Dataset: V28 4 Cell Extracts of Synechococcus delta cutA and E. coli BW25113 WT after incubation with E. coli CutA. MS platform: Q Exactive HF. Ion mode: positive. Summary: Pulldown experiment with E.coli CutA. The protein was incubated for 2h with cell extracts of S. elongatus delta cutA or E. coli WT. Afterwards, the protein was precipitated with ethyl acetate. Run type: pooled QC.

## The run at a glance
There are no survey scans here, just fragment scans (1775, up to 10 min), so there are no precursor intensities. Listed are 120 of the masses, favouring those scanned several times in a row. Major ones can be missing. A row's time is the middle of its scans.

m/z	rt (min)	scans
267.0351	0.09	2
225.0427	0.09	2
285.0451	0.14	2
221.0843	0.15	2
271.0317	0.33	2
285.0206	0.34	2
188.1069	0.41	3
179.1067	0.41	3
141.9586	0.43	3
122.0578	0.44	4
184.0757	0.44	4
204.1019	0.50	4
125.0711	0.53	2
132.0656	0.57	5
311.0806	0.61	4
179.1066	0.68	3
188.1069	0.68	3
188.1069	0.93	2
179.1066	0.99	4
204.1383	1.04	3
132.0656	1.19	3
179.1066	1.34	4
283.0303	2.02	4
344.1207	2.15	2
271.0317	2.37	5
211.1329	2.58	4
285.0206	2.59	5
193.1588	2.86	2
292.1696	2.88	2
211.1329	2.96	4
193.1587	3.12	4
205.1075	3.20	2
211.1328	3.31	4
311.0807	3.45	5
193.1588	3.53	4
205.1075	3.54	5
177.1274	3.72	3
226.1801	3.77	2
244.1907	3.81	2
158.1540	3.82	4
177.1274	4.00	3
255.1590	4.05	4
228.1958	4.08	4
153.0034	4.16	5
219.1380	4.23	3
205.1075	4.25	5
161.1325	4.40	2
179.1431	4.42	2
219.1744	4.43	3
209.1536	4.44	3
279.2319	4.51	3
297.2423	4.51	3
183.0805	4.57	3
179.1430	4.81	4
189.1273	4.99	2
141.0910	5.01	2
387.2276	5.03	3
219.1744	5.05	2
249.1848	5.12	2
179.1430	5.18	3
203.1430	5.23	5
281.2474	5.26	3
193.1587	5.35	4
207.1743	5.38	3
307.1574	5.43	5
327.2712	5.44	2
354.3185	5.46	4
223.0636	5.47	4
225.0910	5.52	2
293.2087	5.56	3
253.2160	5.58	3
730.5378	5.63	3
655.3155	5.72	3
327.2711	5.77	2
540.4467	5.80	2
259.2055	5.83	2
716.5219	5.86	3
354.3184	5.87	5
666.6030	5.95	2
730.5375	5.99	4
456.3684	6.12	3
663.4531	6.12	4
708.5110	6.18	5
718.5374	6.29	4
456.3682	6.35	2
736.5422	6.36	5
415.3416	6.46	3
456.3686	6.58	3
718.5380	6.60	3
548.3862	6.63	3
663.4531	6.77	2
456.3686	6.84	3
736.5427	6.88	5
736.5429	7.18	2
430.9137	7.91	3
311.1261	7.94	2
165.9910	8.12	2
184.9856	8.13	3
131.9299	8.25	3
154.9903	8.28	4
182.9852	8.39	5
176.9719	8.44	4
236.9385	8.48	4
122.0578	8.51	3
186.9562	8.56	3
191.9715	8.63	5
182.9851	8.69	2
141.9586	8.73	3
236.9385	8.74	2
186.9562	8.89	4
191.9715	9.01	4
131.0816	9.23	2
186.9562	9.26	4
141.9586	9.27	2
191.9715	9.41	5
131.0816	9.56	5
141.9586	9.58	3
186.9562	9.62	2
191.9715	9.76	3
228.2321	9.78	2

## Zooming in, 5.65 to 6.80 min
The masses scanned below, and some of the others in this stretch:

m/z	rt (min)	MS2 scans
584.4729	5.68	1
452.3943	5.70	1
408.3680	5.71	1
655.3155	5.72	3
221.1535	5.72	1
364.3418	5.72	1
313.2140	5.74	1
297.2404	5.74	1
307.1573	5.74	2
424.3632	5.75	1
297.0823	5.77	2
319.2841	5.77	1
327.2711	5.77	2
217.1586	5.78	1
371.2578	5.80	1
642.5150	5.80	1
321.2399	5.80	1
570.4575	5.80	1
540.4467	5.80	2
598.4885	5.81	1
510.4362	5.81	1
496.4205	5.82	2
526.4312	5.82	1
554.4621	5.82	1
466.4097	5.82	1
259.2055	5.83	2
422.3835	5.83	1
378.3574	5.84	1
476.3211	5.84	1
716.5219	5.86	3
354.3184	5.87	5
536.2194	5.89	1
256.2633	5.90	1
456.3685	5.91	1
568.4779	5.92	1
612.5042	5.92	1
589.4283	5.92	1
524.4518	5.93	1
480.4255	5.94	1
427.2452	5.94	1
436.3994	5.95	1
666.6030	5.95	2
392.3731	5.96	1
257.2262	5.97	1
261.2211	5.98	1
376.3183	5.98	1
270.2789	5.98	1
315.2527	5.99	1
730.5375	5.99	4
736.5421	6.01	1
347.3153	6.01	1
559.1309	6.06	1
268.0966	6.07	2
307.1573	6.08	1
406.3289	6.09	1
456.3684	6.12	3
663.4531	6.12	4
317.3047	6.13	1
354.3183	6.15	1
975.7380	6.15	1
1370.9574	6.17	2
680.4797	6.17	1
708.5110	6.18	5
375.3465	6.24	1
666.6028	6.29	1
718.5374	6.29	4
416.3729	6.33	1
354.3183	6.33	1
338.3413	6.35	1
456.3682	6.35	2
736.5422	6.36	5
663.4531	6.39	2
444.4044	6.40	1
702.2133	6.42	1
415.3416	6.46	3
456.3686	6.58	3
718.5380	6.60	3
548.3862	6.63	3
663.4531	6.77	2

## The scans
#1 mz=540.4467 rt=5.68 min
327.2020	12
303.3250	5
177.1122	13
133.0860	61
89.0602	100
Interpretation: [M+NH4]+ of C28H58O8; a weak lead is CCCCCCCCCCCCCCOCCOCCOCCOCCOCCOCCOCCO or something close to it. Confidence 0.60.
Peaks: 327.2020: C14H31O8+

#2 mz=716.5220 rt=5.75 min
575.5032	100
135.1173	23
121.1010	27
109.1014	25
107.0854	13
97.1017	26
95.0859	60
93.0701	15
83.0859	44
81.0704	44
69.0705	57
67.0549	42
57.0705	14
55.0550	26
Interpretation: Level 3: PE 34:2 | C39H74NO8P | [M+H]+.
Peaks: 575.5032: C37H67O4+; 135.1173: C10H15+; 121.1010: C9H13+; 109.1014: C8H13+; 107.0854: C8H11+; 97.1017: C7H13+; 95.0859: C7H11+; 93.0701: C7H9+; 83.0859: C6H11+; 81.0704: C6H9+; 69.0705: C5H9+; 67.0549: C5H7+; 57.0705: C4H9+; 55.0550: C4H7+

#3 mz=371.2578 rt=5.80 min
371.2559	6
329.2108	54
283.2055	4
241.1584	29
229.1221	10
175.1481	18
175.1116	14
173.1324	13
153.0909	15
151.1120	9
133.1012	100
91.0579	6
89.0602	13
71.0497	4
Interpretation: The ion is C24H35O3+. Confidence 0.95.
Peaks: 371.2559: precursor; 241.1584: C17H21O+; 229.1221: C15H17O2+; 175.1481: C13H19+; 175.1116: C12H15O+; 173.1324: C13H17+; 153.0909: C9H13O2+; 151.1120: C10H15O+; 133.1012: C10H13+; 71.0497: C4H7O+

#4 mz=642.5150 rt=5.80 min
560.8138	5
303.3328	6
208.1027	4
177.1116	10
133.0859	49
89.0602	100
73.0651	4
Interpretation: Ion C33H72NO10+, likely [M+NH4]+ of C33H68O10; structure open. Confidence 0.85.
Ranked candidates for C33H68O10 [M+NH4]+: CCCCCCCCCCCCCCCOCCOCCOCCOCCOCCOCCOCCOCCOCCO: 0.46; CCCCCCCCCCCCCC(C)OCCOCCOCCOCCOCCOCCOCCOCCOCCO (in silico): 0.03; something else: 0.51
Peaks: 177.1116: C8H17O4+; 133.0859: C6H13O3+; 89.0602: C4H9O2+; 73.0651: C4H9O+

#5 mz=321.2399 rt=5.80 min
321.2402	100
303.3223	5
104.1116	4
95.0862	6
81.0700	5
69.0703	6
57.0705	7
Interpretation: Ion formula probably C18H34NaO3+. Confidence 0.65.
Ranked candidates for C18H34O3 [M+Na]+: FA 18:1+1O, CCCCCCCCC1OC1CCCCCCCC(=O)O: 0.49; 12-Oxooctadecanoic acid, CCCCCCC(=O)CCCCCCCCCCC(=O)O: 0.03; something else: 0.48
Peaks: 321.2402: precursor; 95.0862: C7H11+; 81.0700: C6H9+; 69.0703: C5H9+; 57.0705: C4H9+

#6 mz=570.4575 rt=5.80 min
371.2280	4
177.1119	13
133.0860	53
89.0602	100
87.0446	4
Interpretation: Ion C29H64NO9+, likely [M+NH4]+ of C29H60O9; structure open. Confidence 0.94.
Ranked candidates for C29H60O9 [M+NH4]+: CCCCCCCCCCCC(C)OCCOCCOCCOCCOCCOCCOCCOCCO: 0.26; CCCCCCCCCCCCCOCCOCCOCCOCCOCCOCCOCCOCCO: 0.14; CCCCCCCCCCC(CC)OCCOCCOCCOCCOCCOCCOCCOCCO (in silico): 0.04; CCCCCCC(CCCCCC)OCCOCCOCCOCCOCCOCCOCCOCCO (in silico): 0.03; something else: 0.53
Peaks: 177.1119: C8H17O4+; 133.0860: C6H13O3+; 89.0602: C4H9O2+

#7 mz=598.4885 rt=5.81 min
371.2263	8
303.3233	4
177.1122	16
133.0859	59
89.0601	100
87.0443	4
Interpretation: Ion C31H68NO9+, likely [M+NH4]+ of C31H64O9; structure open. Confidence 0.92.
Ranked candidates for C31H64O9 [M+NH4]+: CCCCCCCCCCCCCCCOCCOCCOCCOCCOCCOCCOCCOCCO: 0.26; CCCCCCCCCCCCCC(C)OCCOCCOCCOCCOCCOCCOCCOCCO (in silico): 0.05; CC(C)CCCC(C)CCCC(C)CCOCCOCCOCCOCCOCCOCCOCCOCCO: 0.04; something else: 0.65

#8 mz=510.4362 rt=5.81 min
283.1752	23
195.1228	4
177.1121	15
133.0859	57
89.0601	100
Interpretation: Ion C27H60NO7+, likely [M+NH4]+ of C27H56O7; structure open. Confidence 0.96.
Ranked candidates for C27H56O7 [M+NH4]+: CCCCCCCCCCCCCCCOCCOCCOCCOCCOCCOCCO: 0.50; something else: 0.50
Peaks: 283.1752: C12H27O7+

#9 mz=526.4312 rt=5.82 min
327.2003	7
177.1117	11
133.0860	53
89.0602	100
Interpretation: Ion C27H60NO8+, likely [M+NH4]+ of C27H56O8; structure open. Confidence 0.98.
Ranked candidates for C27H56O8 [M+NH4]+: CCCCCCCCCCCCCOCCOCCOCCOCCOCCOCCOCCO: 0.19; CCCCCCCCCCCC(C)OCCOCCOCCOCCOCCOCCOCCO (in silico): 0.10; something else: 0.71

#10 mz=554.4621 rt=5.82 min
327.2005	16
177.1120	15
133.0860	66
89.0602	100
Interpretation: Ion C29H64NO8+, likely [M+NH4]+ of C29H60O8; structure open. Confidence 0.98.
Ranked candidates for C29H60O8 [M+NH4]+: CCCCCCCCCCCCCCCOCCOCCOCCOCCOCCOCCOCCO: 0.24; CCCCCCCCCCCCCC(C)OCCOCCOCCOCCOCCOCCOCCO (in silico): 0.06; something else: 0.70

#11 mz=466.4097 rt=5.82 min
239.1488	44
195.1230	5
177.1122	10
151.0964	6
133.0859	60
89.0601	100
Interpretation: [M+NH4]+ of C25H52O6; a weak lead is CCCCCCCCCCCCCCCOCCOCCOCCOCCOCCO or something close to it. Confidence 0.51.
Peaks: 239.1488: C10H23O6+; 195.1230: C8H19O5+; 151.0964: C6H15O4+

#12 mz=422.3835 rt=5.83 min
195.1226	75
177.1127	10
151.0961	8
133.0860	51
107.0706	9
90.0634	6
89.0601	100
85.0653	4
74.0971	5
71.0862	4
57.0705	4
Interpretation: Ion C23H52NO5+, likely [M+NH4]+ of C23H48O5; structure open. Confidence 0.92.
Ranked candidates for C23H48O5 [M+NH4]+: 2-[2-[2-(2-pentadecoxyethoxy)ethoxy]ethoxy]ethanol, CCCCCCCCCCCCCCCOCCOCCOCCOCCO: 0.48; something else: 0.52
Peaks: 195.1226: C8H19O5+; 151.0961: C6H15O4+; 107.0706: C4H11O3+; 85.0653: C5H9O+; 57.0705: C4H9+

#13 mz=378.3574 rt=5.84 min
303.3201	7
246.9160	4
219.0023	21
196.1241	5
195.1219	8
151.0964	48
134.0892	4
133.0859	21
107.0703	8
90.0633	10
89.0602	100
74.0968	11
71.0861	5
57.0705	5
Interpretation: Ion formula probably C21H48NO4+. Confidence 0.62.
Ranked candidates for C21H44O4 [M+NH4]+: 2-[2-(2-pentadecoxyethoxy)ethoxy]ethanol, CCCCCCCCCCCCCCCOCCOCCOCCO: 0.47; something else: 0.53
Peaks: 151.0964: C6H15O4+; 107.0703: C4H11O3+; 71.0861: C5H11+; 57.0705: C4H9+

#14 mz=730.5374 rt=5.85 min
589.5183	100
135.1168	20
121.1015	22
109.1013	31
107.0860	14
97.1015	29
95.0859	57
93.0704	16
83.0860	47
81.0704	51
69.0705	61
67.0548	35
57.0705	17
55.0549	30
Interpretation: Lipid: PE 35:2 (C40H76NO8P, [M+H]+).
Peaks: 135.1168: C10H15+; 121.1015: C9H13+; 109.1013: C8H13+; 107.0860: C8H11+; 97.1015: C7H13+; 95.0859: C7H11+; 93.0704: C7H9+; 83.0860: C6H11+; 81.0704: C6H9+; 69.0705: C5H9+; 67.0548: C5H7+; 57.0705: C4H9+; 55.0549: C4H7+

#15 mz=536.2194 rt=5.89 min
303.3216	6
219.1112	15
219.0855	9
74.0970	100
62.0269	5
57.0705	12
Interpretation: Low-mass fragments fit 74.0970 C4H12N+, 57.0705 C4H9+.

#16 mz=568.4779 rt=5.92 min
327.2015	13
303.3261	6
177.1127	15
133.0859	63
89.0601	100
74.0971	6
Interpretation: Ion C30H66NO8+, likely [M+NH4]+ of C30H62O8; structure open. Confidence 0.87.
Ranked candidates for C30H62O8 [M+NH4]+: CCCCCCCCCCCCCCCCOCCOCCOCCOCCOCCOCCOCCO: 0.43; CCCCCCCCC(CCCCCC)COCCOCCOCCOCCOCCOCCOCCO: 0.04; something else: 0.53
Peaks: 327.2015: C14H31O8+

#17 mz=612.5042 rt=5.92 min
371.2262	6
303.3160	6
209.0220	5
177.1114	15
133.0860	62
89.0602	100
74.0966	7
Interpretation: Ion C32H70NO9+, likely [M+NH4]+ of C32H66O9; structure open. Confidence 0.92.
Ranked candidates for C32H66O9 [M+NH4]+: CCCCCCCCCCCCCCCCOCCOCCOCCOCCOCCOCCOCCOCCO: 0.49; CCCCCCCCCCCCCCC(C)OCCOCCOCCOCCOCCOCCOCCOCCO (in silico): 0.03; something else: 0.48

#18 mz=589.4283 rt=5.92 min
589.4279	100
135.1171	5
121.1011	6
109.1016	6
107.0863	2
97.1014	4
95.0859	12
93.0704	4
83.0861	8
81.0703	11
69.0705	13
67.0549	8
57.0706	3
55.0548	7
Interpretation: Formula candidates: C36H61O4S+ 0.80. If C36H61O4S+: peaks explained: 135.1171 C10H15+, 121.1011 C9H13+, 109.1016 C8H13+, 107.0863 C8H11+, 97.1014 C7H13+, 95.0859 C7H11+, 93.0704 C7H9+, 83.0861 C6H11+, 81.0703 C6H9+, 69.0705 C5H9+, 67.0549 C5H7+, 57.0706 C4H9+, 55.0548 C4H7+.

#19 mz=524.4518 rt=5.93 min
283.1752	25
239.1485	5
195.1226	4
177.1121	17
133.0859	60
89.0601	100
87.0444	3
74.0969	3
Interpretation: Ion C28H62NO7+, likely [M+NH4]+ of C28H58O7; structure open. Confidence 0.93.
Ranked candidates for C28H58O7 [M+NH4]+: CCCCCCCCCCCCCCCCOCCOCCOCCOCCOCCOCCO: 0.45; CCCCCCCCCCCCCCC(C)OCCOCCOCCOCCOCCOCCO (in silico): 0.04; something else: 0.51
Peaks: 283.1752: C12H27O7+; 239.1485: C10H23O6+; 195.1226: C8H19O5+

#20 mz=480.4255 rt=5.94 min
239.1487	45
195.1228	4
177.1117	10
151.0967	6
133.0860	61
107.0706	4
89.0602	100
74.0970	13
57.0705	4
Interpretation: [M+NH4]+ of C26H54O6; a weak lead is 2-[2-[2-[2-(2-hexadecoxyethoxy)ethoxy]ethoxy]ethoxy]ethanol, CCCCCCCCCCCCCCCCOCCOCCOCCOCCOCCO or something close to it. Confidence 0.54.
Peaks: 239.1487: C10H23O6+; 151.0967: C6H15O4+; 57.0705: C4H9+

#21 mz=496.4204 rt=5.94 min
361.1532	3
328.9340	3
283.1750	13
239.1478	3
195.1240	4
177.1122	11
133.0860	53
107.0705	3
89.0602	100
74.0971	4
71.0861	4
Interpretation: Ion C26H58NO7+, likely [M+NH4]+ of C26H54O7; structure open. Confidence 0.90.
Peaks: 283.1750: C12H27O7+

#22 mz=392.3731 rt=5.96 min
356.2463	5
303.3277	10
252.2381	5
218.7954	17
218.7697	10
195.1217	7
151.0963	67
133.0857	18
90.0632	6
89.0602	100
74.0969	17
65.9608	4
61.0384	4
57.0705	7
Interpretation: Ion formula probably C22H50NO4+. This spectrum alone may not be enough to confirm it. Confidence 0.59.
Ranked candidates for C22H46O4 [M+NH4]+: 2-[2-(2-hexadecoxyethoxy)ethoxy]ethanol, CCCCCCCCCCCCCCCCOCCOCCOCCO: 0.30; something else: 0.70
Peaks: 151.0963: C6H15O4+; 57.0705: C4H9+

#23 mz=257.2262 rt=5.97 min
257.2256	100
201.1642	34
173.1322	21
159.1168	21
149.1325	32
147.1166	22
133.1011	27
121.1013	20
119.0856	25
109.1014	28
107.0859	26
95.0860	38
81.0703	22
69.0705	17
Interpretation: The ion is C19H29+. Confidence 1.00.
Peaks: 257.2256: precursor; 201.1642: C15H21+ loss of C4H8; 173.1322: C13H17+ loss of C6H12; 159.1168: C12H15+ loss of C7H14; 149.1325: C11H17+; 147.1166: C11H15+; 133.1011: C10H13+; 121.1013: C9H13+; 119.0856: C9H11+; 109.1014: C8H13+; 107.0859: C8H11+; 95.0860: C7H11+; 81.0703: C6H9+; 69.0705: C5H9+

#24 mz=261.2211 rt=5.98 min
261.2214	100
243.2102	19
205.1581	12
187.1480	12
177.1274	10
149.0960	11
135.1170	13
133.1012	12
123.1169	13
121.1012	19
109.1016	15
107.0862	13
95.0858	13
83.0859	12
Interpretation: Ion formula probably C18H29O+. Another ion of the same compound would help confirm this. Confidence 0.61.
Peaks: 261.2214: precursor; 187.1480: C14H19+ loss of C4H10O; 177.1274: C12H17O+ loss of C6H12; 149.0960: C10H13O+; 135.1170: C10H15+; 133.1012: C10H13+; 123.1169: C9H15+; 121.1012: C9H13+; 109.1016: C8H13+; 107.0862: C8H11+; 95.0858: C7H11+; 83.0859: C6H11+

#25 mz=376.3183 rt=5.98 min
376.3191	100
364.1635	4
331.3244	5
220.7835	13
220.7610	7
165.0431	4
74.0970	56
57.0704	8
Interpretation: Low-mass fragments fit 74.0970 C4H12N+, 57.0704 C4H9+.

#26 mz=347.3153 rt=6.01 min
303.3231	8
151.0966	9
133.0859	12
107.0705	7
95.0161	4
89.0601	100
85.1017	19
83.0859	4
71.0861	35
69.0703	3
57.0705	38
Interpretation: [M+H]+ of C20H42O4; probably 2-[2-(2-tetradecoxyethoxy)ethoxy]ethanol, CCCCCCCCCCCCCCOCCOCCOCCO or a near isomer. Confidence 0.71.
Peaks: 151.0966: C6H15O4+; 107.0705: C4H11O3+; 85.1017: C6H13+; 71.0861: C5H11+; 57.0705: C4H9+

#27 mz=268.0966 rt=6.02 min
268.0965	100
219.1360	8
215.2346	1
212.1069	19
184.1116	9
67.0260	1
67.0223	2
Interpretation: The ion is C16H14NO3+. Confidence 1.00. Class: Coumarins and derivatives.
Peaks: 268.0965: precursor; 212.1069: C14H14NO+ loss of C2O2; 184.1116: C13H14N+ loss of C3O3

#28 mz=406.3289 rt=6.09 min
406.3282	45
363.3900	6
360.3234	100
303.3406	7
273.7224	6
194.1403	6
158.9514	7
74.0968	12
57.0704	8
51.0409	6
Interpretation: Ion C23H45NNaO3+, likely [M+Na]+ of C23H45NO3; structure open.

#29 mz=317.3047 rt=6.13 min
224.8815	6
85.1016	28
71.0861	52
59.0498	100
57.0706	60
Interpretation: Ion C19H41O3+, likely [M+H]+ of C19H40O3; structure open. Confidence 0.88.
Peaks: 85.1016: C6H13+; 71.0861: C5H11+; 59.0498: C3H7O+; 57.0706: C4H9+

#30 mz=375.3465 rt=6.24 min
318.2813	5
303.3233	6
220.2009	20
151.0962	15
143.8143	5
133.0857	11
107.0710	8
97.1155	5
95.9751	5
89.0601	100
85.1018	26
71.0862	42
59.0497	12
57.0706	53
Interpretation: Low-mass fragments fit 107.0710 C4H11O3+, 89.0601 C4H9O2+, 85.1018 C6H13+, 59.0497 C3H7O+.

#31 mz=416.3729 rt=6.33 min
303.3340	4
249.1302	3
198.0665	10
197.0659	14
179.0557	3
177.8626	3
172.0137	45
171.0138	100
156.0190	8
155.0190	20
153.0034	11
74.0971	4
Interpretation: Ion formula probably C24H50NO4+. Some main peaks are unassigned, so the spectrum may be mixed.

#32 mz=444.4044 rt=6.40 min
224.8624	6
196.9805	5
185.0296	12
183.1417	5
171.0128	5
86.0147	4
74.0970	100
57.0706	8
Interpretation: Ion formula probably C26H54NO4+. A better scan would help confirm this. Confidence 0.75.
Peaks: 74.0970: C4H12N+; 57.0706: C4H9+

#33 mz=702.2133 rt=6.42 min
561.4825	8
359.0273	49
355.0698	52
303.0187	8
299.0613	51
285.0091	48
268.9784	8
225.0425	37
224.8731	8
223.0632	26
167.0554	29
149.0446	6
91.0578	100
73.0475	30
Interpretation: Reads as siloxane background ion. Confidence 0.95.

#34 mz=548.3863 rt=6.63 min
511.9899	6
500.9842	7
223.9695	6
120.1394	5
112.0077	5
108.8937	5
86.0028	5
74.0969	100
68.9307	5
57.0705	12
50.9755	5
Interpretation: Low-mass fragments fit 74.0969 C4H12N+. Formula candidates: C32H55NO4P+ 0.17.

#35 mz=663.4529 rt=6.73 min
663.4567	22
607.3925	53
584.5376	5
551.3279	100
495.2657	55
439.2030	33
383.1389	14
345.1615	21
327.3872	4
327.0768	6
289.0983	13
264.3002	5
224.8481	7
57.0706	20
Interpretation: Best structure, with high confidence: Tris(2,4-di-tert-butylphenyl)phosphate, CC(C)(C)c1ccc(OP(=O)(Oc2ccc(C(C)(C)C)cc2C(C)(C)C)Oc2ccc(C(C)(C)C)cc2C(C)(C)C)c(C(C)(C)C)c1 (C42H63O4P, [M+H]+). Confidence 0.90.
Ranked candidates for C42H63O4P [M+H]+: Tris(2,4-di-tert-butylphenyl)phosphate, CC(C)(C)c1ccc(OP(=O)(Oc2ccc(C(C)(C)C)cc2C(C)(C)C)Oc2ccc(C(C)(C)C)cc2C(C)(C)C)c(C(C)(C)C)c1: 0.90; something else: 0.10
Peaks: 663.4567: precursor; 607.3925: C38H56O4P+ loss of C4H8; 495.2657: C30H40O4P+; 439.2030: C26H32O4P+; 345.1615: C20H26O3P+; 57.0706: C4H9+ (*C(C)(C)C)

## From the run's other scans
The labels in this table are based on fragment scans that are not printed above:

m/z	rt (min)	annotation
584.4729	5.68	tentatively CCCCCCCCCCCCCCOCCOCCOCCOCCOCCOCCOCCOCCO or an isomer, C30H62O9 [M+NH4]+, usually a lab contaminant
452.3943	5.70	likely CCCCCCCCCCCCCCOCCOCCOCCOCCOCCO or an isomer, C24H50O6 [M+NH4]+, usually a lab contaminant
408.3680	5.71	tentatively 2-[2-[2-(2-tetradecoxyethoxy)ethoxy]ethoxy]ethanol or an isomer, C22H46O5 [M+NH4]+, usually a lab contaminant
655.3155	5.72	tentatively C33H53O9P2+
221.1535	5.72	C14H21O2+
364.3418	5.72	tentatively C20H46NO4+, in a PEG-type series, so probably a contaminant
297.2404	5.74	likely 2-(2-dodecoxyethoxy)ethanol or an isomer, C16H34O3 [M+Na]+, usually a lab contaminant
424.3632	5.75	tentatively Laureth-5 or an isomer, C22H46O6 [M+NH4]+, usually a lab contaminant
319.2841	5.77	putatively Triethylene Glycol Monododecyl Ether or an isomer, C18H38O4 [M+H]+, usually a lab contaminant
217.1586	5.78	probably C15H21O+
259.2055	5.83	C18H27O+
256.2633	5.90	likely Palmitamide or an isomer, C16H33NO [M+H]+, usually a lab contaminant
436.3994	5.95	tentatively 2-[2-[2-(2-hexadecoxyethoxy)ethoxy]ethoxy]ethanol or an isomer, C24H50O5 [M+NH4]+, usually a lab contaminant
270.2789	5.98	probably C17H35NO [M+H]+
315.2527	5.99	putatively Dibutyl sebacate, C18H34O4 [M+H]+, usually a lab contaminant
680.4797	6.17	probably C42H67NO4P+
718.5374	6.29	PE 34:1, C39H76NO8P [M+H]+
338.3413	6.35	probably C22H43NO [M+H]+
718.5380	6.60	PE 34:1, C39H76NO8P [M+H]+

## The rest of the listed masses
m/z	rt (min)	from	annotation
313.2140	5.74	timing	probably [M+K]+ of the molecule that gives 297.2404 (likely 2-(2-dodecoxyethoxy)ethanol or an isomer), usually a lab contaminant
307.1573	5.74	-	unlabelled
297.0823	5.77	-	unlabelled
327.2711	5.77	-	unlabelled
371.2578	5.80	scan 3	C24H35O3+
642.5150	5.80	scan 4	probably C33H68O10 [M+NH4]+, in a PEG-type series, so probably a contaminant
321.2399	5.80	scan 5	tentatively C18H34NaO3+
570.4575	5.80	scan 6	probably C29H60O9 [M+NH4]+
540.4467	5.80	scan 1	tentatively CCCCCCCCCCCCCCOCCOCCOCCOCCOCCOCCOCCO or an isomer, C28H58O8 [M+NH4]+, usually a lab contaminant
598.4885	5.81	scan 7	probably C31H64O9 [M+NH4]+, in a PEG-type series, so probably a contaminant
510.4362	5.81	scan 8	probably C27H56O7 [M+NH4]+, in a PEG-type series, so probably a contaminant
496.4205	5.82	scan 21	probably C26H54O7 [M+NH4]+, in a PEG-type series, so probably a contaminant
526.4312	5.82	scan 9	probably C27H56O8 [M+NH4]+
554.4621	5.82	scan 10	probably C29H60O8 [M+NH4]+, in a PEG-type series, so probably a contaminant
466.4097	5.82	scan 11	tentatively CCCCCCCCCCCCCCCOCCOCCOCCOCCOCCO or an isomer, C25H52O6 [M+NH4]+, usually a lab contaminant
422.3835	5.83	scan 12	probably C23H48O5 [M+NH4]+, in a PEG-type series, so probably a contaminant
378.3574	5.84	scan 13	tentatively C21H48NO4+, in a PEG-type series, so probably a contaminant
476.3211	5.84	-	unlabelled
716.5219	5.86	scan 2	PE 34:2, C39H74NO8P [M+H]+
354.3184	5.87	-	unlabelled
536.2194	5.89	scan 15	unlabelled
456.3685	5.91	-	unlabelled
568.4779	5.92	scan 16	probably C30H62O8 [M+NH4]+, in a PEG-type series, so probably a contaminant
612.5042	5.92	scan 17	probably C32H66O9 [M+NH4]+, in a PEG-type series, so probably a contaminant
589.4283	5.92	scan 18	unlabelled
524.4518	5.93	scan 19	probably C28H58O7 [M+NH4]+, in a PEG-type series, so probably a contaminant
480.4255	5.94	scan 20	tentatively 2-[2-[2-[2-(2-hexadecoxyethoxy)ethoxy]ethoxy]ethoxy]ethanol or an isomer, C26H54O6 [M+NH4]+, usually a lab contaminant
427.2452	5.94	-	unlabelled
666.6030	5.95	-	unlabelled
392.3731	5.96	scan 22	tentatively C22H50NO4+, in a PEG-type series, so probably a contaminant
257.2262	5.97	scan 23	C19H29+
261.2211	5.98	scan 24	tentatively C18H29O+
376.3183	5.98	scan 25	unlabelled
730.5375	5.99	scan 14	PE 35:2, C40H76NO8P [M+H]+
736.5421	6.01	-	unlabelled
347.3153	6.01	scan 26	likely 2-[2-(2-tetradecoxyethoxy)ethoxy]ethanol or an isomer, C20H42O4 [M+H]+, usually a lab contaminant
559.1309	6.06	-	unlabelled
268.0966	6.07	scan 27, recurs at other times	C16H14NO3+ (perhaps background, or a peak's tail)
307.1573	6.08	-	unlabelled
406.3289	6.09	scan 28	probably C23H45NO3 [M+Na]+
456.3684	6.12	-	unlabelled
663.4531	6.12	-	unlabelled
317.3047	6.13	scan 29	probably C19H40O3 [M+H]+
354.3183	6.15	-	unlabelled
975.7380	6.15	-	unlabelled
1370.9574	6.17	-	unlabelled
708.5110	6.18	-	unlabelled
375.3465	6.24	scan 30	unlabelled
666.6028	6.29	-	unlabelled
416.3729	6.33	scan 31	tentatively C24H50NO4+ (the spectrum may be mixed)
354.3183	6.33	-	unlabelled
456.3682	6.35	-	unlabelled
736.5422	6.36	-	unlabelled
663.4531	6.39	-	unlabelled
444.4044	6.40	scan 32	tentatively C26H54NO4+
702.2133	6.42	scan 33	probably a siloxane background ion
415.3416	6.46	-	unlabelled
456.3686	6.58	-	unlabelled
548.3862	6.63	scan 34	unlabelled
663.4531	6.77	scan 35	Tris(2,4-di-tert-butylphenyl)phosphate, C42H63O4P [M+H]+, usually a lab contaminant

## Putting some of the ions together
- At 5.74 min, 2 masses probably come from one molecule, likely 2-(2-dodecoxyethoxy)ethanol or an isomer (C16H34O3), usually a lab contaminant: 297.2404 [M+Na]+ and 313.2140 [M+K]+.